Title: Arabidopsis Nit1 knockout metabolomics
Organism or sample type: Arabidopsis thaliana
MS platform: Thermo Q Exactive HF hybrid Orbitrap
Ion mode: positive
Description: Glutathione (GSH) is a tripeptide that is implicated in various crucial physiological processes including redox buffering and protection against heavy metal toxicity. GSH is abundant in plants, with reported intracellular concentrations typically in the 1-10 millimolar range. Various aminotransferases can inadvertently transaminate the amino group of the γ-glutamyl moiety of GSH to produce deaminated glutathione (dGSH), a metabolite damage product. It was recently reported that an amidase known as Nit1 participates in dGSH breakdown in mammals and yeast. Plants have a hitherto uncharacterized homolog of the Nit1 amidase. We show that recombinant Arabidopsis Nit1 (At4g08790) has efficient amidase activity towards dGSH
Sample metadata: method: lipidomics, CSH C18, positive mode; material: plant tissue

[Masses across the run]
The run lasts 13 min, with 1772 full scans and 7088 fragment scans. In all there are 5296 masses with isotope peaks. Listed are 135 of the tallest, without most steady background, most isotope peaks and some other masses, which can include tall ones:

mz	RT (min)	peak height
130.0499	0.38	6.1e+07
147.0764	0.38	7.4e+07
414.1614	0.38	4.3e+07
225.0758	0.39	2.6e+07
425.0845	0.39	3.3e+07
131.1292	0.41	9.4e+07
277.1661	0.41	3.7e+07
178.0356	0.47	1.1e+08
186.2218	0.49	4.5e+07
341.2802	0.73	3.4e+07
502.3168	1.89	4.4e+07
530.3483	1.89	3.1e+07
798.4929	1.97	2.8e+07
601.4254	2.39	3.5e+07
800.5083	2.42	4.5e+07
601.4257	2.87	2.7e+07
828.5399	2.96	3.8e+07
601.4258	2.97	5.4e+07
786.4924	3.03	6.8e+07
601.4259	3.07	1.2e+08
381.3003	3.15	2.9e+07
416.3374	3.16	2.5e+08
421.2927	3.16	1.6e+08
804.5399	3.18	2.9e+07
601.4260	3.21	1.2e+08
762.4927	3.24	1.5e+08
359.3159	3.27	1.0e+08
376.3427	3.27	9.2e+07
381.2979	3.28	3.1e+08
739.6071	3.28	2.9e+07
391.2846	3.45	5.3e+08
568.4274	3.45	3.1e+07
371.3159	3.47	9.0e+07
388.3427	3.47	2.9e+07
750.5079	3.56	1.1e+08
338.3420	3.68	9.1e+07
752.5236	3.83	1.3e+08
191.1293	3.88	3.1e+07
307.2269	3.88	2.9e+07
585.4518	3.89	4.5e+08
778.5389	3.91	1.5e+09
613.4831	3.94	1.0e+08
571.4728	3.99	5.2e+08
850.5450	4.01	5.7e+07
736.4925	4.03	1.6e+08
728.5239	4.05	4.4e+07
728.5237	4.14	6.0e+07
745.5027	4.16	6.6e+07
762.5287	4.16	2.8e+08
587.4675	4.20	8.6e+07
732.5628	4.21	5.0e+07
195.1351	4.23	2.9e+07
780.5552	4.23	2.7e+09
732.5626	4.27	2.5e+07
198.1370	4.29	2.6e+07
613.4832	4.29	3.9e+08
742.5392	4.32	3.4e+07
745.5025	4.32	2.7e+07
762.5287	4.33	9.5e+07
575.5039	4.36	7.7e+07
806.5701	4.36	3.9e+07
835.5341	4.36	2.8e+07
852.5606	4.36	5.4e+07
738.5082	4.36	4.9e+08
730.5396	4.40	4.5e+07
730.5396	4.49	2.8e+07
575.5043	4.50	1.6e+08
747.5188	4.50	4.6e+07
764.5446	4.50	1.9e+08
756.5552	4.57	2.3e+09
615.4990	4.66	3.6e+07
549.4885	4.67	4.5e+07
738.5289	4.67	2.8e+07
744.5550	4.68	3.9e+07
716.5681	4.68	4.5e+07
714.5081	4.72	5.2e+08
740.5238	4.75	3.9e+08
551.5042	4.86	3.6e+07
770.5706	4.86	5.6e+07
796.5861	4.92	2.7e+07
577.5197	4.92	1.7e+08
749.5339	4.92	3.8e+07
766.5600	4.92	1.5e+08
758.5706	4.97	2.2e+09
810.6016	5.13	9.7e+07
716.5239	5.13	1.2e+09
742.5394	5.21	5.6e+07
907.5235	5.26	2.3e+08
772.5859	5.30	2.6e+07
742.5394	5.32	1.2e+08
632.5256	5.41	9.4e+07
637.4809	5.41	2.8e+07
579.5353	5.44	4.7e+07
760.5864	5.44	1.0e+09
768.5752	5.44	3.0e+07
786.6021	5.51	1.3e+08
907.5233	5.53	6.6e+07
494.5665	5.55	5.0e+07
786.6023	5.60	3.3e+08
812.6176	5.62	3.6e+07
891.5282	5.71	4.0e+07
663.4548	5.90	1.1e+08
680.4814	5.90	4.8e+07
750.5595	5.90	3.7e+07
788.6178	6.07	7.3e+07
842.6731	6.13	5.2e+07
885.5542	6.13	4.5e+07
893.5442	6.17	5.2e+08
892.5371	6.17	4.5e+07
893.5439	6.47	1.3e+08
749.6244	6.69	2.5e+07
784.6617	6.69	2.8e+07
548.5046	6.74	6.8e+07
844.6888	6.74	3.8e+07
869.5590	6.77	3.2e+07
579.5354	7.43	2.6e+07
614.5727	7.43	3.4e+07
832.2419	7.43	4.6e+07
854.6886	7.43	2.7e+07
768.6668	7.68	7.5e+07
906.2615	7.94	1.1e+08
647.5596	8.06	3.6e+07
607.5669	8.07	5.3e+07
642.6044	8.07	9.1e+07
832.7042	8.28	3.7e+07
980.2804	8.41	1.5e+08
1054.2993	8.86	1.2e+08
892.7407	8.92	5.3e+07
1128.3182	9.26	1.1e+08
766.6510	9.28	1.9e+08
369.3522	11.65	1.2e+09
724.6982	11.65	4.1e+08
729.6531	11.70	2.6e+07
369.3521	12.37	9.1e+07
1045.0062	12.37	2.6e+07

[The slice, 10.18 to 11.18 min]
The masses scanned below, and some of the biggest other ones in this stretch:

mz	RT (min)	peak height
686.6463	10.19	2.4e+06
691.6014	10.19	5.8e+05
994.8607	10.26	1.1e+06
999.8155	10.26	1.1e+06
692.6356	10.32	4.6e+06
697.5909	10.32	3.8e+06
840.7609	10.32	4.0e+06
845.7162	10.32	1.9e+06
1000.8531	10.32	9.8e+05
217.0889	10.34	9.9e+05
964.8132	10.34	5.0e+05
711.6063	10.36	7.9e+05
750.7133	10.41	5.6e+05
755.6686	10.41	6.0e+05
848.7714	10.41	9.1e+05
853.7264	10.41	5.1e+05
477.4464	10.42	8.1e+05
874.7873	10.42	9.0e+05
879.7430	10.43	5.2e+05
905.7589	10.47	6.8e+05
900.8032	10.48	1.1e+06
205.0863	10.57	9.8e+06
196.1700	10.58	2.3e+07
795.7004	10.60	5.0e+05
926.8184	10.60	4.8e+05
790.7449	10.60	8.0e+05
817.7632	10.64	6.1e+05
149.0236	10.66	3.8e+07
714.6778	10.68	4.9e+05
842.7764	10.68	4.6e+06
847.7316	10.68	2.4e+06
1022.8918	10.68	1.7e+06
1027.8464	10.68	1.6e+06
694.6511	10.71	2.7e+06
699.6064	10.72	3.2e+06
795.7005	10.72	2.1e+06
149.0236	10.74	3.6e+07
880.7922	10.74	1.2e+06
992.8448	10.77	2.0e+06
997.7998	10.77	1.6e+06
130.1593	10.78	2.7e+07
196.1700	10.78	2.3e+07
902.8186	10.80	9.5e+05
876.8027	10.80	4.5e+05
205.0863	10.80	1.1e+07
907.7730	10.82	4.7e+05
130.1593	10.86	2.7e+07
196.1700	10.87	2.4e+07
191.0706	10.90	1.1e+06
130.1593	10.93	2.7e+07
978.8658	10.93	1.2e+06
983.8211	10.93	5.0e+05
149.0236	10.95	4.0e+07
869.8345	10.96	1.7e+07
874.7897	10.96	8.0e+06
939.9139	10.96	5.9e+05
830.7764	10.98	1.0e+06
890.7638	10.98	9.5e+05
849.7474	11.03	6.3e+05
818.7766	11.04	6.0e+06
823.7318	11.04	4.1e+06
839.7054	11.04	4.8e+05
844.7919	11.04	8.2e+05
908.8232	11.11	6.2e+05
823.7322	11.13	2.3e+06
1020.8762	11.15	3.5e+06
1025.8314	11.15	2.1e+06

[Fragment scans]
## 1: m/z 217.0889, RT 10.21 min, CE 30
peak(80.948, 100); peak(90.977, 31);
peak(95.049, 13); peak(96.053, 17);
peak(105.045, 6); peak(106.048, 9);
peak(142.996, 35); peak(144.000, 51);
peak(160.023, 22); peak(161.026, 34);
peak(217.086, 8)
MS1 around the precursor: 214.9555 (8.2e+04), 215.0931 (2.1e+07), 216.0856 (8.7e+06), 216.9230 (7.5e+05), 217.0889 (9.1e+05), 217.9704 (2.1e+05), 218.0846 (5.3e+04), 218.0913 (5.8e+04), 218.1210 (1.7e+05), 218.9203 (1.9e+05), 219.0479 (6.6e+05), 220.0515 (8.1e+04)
Mass differences fit C4H8 to 161.026. Fragments with one fitting formula: 95.049 C6H7O+. No confident formula. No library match.

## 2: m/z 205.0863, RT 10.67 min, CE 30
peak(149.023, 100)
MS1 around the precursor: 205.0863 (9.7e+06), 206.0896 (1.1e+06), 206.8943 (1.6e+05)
Composition C12H13O3+; not identified further. Estimated probability 0.96.
Annotated peaks:
149.023 C8H5O3+ loss of C4H8

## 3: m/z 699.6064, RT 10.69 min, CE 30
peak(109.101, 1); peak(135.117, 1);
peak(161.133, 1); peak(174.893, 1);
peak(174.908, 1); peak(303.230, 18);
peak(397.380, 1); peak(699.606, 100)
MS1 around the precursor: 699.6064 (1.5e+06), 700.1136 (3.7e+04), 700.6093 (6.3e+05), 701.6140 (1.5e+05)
[M+Na]+ of C47H80O2; probably SE 29:1/18:2, CCCCCC=CCC=CCCCCCCCC(=O)OC1CCC2(C)C(=CCC3C2CCC2(C)C(C(C)CCC(CC)C(C)C)CCC32)C1 or a near isomer. Estimated probability 0.79.
Annotated peaks:
699.606 C47H80NaO2+ (precursor)
303.230 C18H32NaO2+
161.133 C12H17+
135.117 C10H15+

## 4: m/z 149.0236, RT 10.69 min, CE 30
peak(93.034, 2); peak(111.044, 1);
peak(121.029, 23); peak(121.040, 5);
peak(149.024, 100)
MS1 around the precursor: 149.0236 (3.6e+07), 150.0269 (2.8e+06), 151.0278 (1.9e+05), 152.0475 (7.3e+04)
Composition C8H5O3+; not identified further. Estimated probability 1.00.
Annotated peaks:
149.024 C8H5O3+ (precursor)
121.029 C7H5O2+ loss of CO
93.034 C6H5O+ loss of C2O2

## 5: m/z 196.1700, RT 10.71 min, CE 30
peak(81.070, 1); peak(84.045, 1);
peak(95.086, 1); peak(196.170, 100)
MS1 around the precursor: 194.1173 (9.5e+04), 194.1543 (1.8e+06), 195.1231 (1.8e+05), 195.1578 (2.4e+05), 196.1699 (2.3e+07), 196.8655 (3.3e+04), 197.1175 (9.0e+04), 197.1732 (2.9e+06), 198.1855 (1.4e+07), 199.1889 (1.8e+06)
Composition C12H22NO+; not identified further. Estimated probability 1.00.
Annotated peaks:
196.170 C12H22NO+ (precursor)
95.086 C7H11+
84.045 C4H6NO+
81.070 C6H9+

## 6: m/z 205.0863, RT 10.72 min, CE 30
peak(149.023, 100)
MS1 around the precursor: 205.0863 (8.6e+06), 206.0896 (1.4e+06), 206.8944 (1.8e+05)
Composition C12H13O3+; not identified further. Estimated probability 0.97.
Possible structures (probability):
4-acetyl-2-prop-2-enoxybenzaldehyde, C=CCOc1cc(C(C)=O)ccc1C=O as [M+H]+ 0.06
Monobutyl phthalate, CCCCOC(=O)c1ccccc1C(=O)O as [M+H-H2O]+ 0.04
other 0.90
Annotated peaks:
149.023 C8H5O3+ loss of C4H8

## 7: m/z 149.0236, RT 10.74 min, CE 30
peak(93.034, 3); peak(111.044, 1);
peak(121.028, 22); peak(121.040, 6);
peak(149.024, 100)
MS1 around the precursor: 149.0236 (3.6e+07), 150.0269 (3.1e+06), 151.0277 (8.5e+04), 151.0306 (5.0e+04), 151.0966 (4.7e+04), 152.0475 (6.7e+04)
Composition C8H5O3+; not identified further. Estimated probability 1.00.
Annotated peaks:
149.024 C8H5O3+ (precursor)
121.028 C7H5O2+ loss of CO
93.034 C6H5O+ loss of C2O2

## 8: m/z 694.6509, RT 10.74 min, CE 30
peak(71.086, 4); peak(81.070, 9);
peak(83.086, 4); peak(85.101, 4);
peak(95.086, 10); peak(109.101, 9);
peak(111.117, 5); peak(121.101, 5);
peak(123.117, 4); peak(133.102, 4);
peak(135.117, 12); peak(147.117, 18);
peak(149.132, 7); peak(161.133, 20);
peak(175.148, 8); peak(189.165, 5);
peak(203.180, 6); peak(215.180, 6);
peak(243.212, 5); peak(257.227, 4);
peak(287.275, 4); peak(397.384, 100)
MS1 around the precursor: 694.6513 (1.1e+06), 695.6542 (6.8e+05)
Appears at about the same time as scan 3, and together they fit one molecule, C47H80O2, as [M+Na]+ there and [M+NH4]+ here. The ion is then C47H84NO2+.
Possible structures for C47H80O2 [M+NH4]+ (probability):
CCCCCCCCC=CCC=CCCCCC(=O)OC1CCC2(C)C(=CCC3C2CCC2(C)C(C(C)CCC(CC)C(C)C)CCC32)C1 (in silico) 0.09
CCCCCCCCCC=CC=CCCCCCC(=O)OC1CCC2(C)C(=CCC3C2CCC2(C)C(C(C)CCC(C)C(C)C)CCC32)C1 0.04
other 0.87
Annotated peaks:
397.384 C29H49+
257.227 C19H29+
243.212 C18H27+
215.180 C16H23+
203.180 C15H23+
189.165 C14H21+
175.148 C13H19+
161.133 C12H17+
149.132 C11H17+
147.117 C11H15+
135.117 C10H15+
133.102 C10H13+
123.117 C9H15+
121.101 C9H13+
111.117 C8H15+
109.101 C8H13+
95.086 C7H11+
85.101 C6H13+
81.070 C6H9+

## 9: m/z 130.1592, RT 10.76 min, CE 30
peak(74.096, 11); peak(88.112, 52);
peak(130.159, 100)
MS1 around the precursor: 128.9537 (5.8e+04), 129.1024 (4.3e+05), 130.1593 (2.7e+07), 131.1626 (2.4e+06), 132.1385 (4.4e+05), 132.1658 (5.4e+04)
Composition C8H20N+; not identified further. Estimated probability 1.00.
Annotated peaks:
130.159 C8H20N+ (precursor)
88.112 C5H14N+ loss of C3H6
74.096 C4H12N+ loss of C4H8

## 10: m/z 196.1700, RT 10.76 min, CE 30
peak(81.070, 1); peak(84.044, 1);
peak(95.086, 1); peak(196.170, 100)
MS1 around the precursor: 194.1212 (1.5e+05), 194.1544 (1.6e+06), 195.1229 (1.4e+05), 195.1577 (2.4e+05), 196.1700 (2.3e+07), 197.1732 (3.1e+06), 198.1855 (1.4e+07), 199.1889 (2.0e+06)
Composition C12H22NO+; not identified further. Estimated probability 1.00.
Annotated peaks:
196.170 C12H22NO+ (precursor)
95.086 C7H11+
84.044 C4H6NO+
81.070 C6H9+

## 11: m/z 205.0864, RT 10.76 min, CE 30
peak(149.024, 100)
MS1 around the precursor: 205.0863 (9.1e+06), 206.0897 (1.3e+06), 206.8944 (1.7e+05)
Composition C12H13O3+; not identified further. Estimated probability 0.96.
Possible structures (probability):
4-acetyl-2-prop-2-enoxybenzaldehyde, C=CCOc1cc(C(C)=O)ccc1C=O as [M+H]+ 0.06
Monobutyl phthalate, CCCCOC(=O)c1ccccc1C(=O)O as [M+H-H2O]+ 0.04
other 0.90
Annotated peaks:
149.024 C8H5O3+ loss of C4H8

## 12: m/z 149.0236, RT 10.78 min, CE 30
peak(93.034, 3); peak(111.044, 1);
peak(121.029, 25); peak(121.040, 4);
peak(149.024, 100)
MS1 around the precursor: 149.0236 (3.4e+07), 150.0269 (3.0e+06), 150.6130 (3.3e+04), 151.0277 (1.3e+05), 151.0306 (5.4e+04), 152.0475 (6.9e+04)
Composition C8H5O3+; not identified further. Estimated probability 1.00.
Annotated peaks:
149.024 C8H5O3+ (precursor)
121.029 C7H5O2+ loss of CO
93.034 C6H5O+ loss of C2O2

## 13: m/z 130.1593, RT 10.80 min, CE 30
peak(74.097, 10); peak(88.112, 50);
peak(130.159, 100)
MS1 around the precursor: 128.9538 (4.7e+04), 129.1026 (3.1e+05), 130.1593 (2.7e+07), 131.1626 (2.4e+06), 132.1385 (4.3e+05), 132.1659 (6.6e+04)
Composition C8H20N+; not identified further. Estimated probability 1.00. Likely class: Organonitrogen compounds.
Annotated peaks:
130.159 C8H20N+ (precursor)
88.112 C5H14N+ loss of C3H6
74.097 C4H12N+ loss of C4H8

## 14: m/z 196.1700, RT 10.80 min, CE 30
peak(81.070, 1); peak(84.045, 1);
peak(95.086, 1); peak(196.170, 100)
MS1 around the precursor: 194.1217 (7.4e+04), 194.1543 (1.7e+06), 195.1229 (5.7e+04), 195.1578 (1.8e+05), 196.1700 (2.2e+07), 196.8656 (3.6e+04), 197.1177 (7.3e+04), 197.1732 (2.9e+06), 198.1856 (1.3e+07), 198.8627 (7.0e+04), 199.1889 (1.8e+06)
Composition C12H22NO+; not identified further. Estimated probability 1.00.
Annotated peaks:
196.170 C12H22NO+ (precursor)
95.086 C7H11+
84.045 C4H6NO+
81.070 C6H9+

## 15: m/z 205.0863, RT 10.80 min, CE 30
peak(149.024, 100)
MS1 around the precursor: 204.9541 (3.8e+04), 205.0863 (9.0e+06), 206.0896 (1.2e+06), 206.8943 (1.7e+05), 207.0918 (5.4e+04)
Composition C12H13O3+; not identified further. Estimated probability 0.96.
Annotated peaks:
149.024 C8H5O3+ loss of C4H8

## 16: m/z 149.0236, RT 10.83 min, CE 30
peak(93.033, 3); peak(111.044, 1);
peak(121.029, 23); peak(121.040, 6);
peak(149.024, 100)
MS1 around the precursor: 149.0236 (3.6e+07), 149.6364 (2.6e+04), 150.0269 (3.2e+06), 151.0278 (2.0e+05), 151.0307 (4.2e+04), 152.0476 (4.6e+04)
Composition C8H5O3+; not identified further. Estimated probability 1.00.
Annotated peaks:
149.024 C8H5O3+ (precursor)
121.029 C7H5O2+ loss of CO
93.033 C6H5O+ loss of C2O2

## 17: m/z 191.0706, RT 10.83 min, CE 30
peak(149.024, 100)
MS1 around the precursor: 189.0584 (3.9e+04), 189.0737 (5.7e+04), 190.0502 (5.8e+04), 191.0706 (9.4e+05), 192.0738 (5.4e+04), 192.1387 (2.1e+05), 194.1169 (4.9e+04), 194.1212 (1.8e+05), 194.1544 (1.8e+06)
Composition C11H11O3+; not identified further. Estimated probability 0.99.
Possible structures for C11H12O4 [M+H-H2O]+ (probability):
2-propoxycarbonylbenzoic acid, CCCOC(=O)c1ccccc1C(=O)O 0.40
other 0.60
Annotated peaks:
149.024 C8H5O3+ loss of C3H6

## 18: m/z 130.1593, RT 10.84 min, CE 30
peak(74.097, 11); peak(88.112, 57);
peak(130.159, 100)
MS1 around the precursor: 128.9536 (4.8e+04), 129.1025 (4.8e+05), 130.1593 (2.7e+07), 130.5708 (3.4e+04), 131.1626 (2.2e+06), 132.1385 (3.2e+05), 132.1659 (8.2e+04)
Composition C8H20N+; not identified further. Estimated probability 1.00.
Annotated peaks:
130.159 C8H20N+ (precursor)
88.112 C5H14N+ loss of C3H6
74.097 C4H12N+ loss of C4H8

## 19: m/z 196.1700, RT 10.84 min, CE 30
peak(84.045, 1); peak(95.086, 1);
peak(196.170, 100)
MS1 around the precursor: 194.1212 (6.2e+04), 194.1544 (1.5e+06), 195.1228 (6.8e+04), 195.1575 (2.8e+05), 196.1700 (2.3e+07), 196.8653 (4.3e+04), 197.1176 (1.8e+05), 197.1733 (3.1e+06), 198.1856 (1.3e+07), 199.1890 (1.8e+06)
Composition C12H22NO+; not identified further. Estimated probability 0.99.
Annotated peaks:
196.170 C12H22NO+ (precursor)
95.086 C7H11+
84.045 C4H6NO+

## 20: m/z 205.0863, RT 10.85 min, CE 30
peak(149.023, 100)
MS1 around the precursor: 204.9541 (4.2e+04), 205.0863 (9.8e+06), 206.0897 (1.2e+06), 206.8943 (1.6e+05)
Composition C12H13O3+; not identified further. Estimated probability 0.96.
Annotated peaks:
149.023 C8H5O3+ loss of C4H8

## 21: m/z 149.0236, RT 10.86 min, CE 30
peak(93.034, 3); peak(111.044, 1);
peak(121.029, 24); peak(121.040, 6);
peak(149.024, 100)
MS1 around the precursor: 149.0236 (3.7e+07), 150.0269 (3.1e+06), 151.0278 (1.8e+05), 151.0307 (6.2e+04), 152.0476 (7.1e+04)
Composition C8H5O3+; not identified further. Estimated probability 1.00.
Annotated peaks:
149.024 C8H5O3+ (precursor)
121.029 C7H5O2+ loss of CO
93.034 C6H5O+ loss of C2O2

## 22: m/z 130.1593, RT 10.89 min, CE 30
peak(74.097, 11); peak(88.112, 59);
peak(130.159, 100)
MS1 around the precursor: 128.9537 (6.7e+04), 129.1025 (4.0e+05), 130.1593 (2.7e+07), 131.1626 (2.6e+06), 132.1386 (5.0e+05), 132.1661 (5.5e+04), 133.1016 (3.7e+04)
Composition C8H20N+; not identified further. Estimated probability 1.00. Likely class: Organonitrogen compounds.
Annotated peaks:
130.159 C8H20N+ (precursor)
88.112 C5H14N+ loss of C3H6
74.097 C4H12N+ loss of C4H8

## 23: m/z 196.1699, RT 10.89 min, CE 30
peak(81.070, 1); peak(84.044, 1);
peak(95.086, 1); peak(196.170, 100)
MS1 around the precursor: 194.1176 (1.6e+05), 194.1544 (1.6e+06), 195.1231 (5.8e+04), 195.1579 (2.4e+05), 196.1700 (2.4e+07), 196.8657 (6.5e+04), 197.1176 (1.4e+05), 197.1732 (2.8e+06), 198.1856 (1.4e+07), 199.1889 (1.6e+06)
Composition C12H22NO+; not identified further. Estimated probability 1.00.
Annotated peaks:
196.170 C12H22NO+ (precursor)
95.086 C7H11+
84.044 C4H6NO+
81.070 C6H9+

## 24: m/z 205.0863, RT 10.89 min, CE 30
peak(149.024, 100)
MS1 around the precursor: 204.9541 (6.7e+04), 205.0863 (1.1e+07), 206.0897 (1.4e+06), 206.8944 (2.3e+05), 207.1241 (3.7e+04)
Composition C12H13O3+; not identified further. Estimated probability 0.96.
Annotated peaks:
149.024 C8H5O3+ loss of C4H8

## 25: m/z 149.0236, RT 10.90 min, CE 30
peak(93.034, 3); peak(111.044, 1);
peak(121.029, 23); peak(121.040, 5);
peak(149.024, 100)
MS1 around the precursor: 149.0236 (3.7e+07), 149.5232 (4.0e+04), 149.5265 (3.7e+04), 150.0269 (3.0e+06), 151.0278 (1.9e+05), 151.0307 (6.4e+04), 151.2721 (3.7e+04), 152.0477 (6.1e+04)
Composition C8H5O3+; not identified further. Estimated probability 1.00.
Annotated peaks:
149.024 C8H5O3+ (precursor)
121.029 C7H5O2+ loss of CO
93.034 C6H5O+ loss of C2O2

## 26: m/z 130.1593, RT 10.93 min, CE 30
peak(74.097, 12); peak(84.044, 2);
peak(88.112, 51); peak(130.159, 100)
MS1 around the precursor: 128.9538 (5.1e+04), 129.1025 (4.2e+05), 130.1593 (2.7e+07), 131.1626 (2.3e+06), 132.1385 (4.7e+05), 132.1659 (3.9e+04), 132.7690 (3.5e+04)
Composition C8H20N+; not identified further. Estimated probability 1.00.
Annotated peaks:
130.159 C8H20N+ (precursor)
88.112 C5H14N+ loss of C3H6
74.097 C4H12N+ loss of C4H8

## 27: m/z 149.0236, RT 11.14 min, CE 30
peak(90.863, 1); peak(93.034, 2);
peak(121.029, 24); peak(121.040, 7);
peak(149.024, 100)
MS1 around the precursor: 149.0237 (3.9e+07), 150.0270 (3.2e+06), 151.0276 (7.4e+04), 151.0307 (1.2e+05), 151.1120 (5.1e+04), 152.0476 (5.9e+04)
Composition C8H5O3+; not identified further. Estimated probability 1.00.
Annotated peaks:
149.024 C8H5O3+ (precursor)
121.029 C7H5O2+ loss of CO
93.034 C6H5O+ loss of C2O2

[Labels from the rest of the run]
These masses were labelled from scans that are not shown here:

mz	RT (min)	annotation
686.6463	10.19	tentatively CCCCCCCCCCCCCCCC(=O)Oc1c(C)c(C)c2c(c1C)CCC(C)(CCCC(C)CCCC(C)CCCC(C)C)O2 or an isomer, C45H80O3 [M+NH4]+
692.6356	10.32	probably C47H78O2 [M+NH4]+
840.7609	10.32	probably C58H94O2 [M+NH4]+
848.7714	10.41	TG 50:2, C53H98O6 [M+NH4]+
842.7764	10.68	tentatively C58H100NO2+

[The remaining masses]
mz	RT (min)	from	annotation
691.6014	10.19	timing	probably [M+Na]+ of the molecule that gives 686.6463 (C45H80O3)
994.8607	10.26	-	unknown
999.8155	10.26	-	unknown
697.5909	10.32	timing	probably [M+Na]+ of the molecule that gives 692.6356 (C47H78O2)
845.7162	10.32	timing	probably [M+Na]+ of the molecule that gives 840.7609 (C58H94O2)
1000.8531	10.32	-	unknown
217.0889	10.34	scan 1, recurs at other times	unknown (perhaps background, or a peak's tail)
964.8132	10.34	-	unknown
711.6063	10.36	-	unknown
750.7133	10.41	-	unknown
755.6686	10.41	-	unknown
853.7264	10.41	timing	probably [M+Na]+ of the molecule that gives 848.7714 (TG 50:2)
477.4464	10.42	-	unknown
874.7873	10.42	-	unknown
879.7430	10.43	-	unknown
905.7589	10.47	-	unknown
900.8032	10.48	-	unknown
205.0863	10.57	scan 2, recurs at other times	C12H13O3+ (perhaps background, or a peak's tail)
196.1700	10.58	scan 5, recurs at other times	C12H22NO+ (perhaps background, or a peak's tail)
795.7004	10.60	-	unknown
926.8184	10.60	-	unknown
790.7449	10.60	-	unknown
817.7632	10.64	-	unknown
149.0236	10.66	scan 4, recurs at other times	C8H5O3+ (perhaps background, or a peak's tail)
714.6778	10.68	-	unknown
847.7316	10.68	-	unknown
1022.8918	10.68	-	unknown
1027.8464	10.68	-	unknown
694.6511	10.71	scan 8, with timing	probably [M+NH4]+ of the molecule that gives 699.6064 (likely SE 29:1/18:2 or an isomer)
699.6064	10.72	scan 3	likely SE 29:1/18:2 or an isomer, C47H80O2 [M+Na]+
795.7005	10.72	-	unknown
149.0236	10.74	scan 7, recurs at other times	C8H5O3+ (perhaps background, or a peak's tail)
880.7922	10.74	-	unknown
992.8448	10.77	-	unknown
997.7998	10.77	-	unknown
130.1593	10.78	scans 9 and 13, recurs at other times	C8H20N+ (perhaps background, or a peak's tail)
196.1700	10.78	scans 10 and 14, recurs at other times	C12H22NO+ (perhaps background, or a peak's tail)
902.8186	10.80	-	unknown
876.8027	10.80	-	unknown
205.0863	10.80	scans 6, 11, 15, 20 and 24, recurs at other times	C12H13O3+ (perhaps background, or a peak's tail)
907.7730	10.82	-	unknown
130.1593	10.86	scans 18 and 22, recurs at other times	C8H20N+ (perhaps background, or a peak's tail)
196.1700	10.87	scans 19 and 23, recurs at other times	C12H22NO+ (perhaps background, or a peak's tail)
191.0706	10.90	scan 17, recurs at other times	C11H11O3+ (perhaps background, or a peak's tail)
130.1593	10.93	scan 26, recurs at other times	C8H20N+ (perhaps background, or a peak's tail)
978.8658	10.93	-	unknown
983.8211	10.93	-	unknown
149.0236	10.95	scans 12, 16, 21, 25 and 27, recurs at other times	C8H5O3+ (perhaps background, or a peak's tail)
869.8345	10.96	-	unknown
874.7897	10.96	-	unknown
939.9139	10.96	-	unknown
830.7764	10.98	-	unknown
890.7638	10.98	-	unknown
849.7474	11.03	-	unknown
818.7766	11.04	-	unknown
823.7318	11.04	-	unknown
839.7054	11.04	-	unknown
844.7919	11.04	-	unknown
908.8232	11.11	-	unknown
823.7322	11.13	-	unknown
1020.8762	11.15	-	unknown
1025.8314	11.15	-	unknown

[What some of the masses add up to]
- At 10.19 min, 2 masses probably come from one molecule, tentatively CCCCCCCCCCCCCCCC(=O)Oc1c(C)c(C)c2c(c1C)CCC(C)(CCCC(C)CCCC(C)CCCC(C)C)O2 or an isomer (C45H80O3): 686.6463 [M+NH4]+ and 691.6014 [M+Na]+.
- At 10.32 min, 2 masses probably come from one molecule, C47H78O2: 692.6356 [M+NH4]+ and 697.5909 [M+Na]+.
- At 10.32 min, 2 masses probably come from one molecule, C58H94O2: 840.7609 [M+NH4]+ and 845.7162 [M+Na]+.
- At 10.41 min, 2 masses probably come from one molecule, TG 50:2 (C53H98O6): 848.7714 [M+NH4]+ and 853.7264 [M+Na]+.
- At 10.72 min, 2 masses probably come from one molecule, likely SE 29:1/18:2 or an isomer (C47H80O2): 699.6064 [M+Na]+ and 694.6511 [M+NH4]+.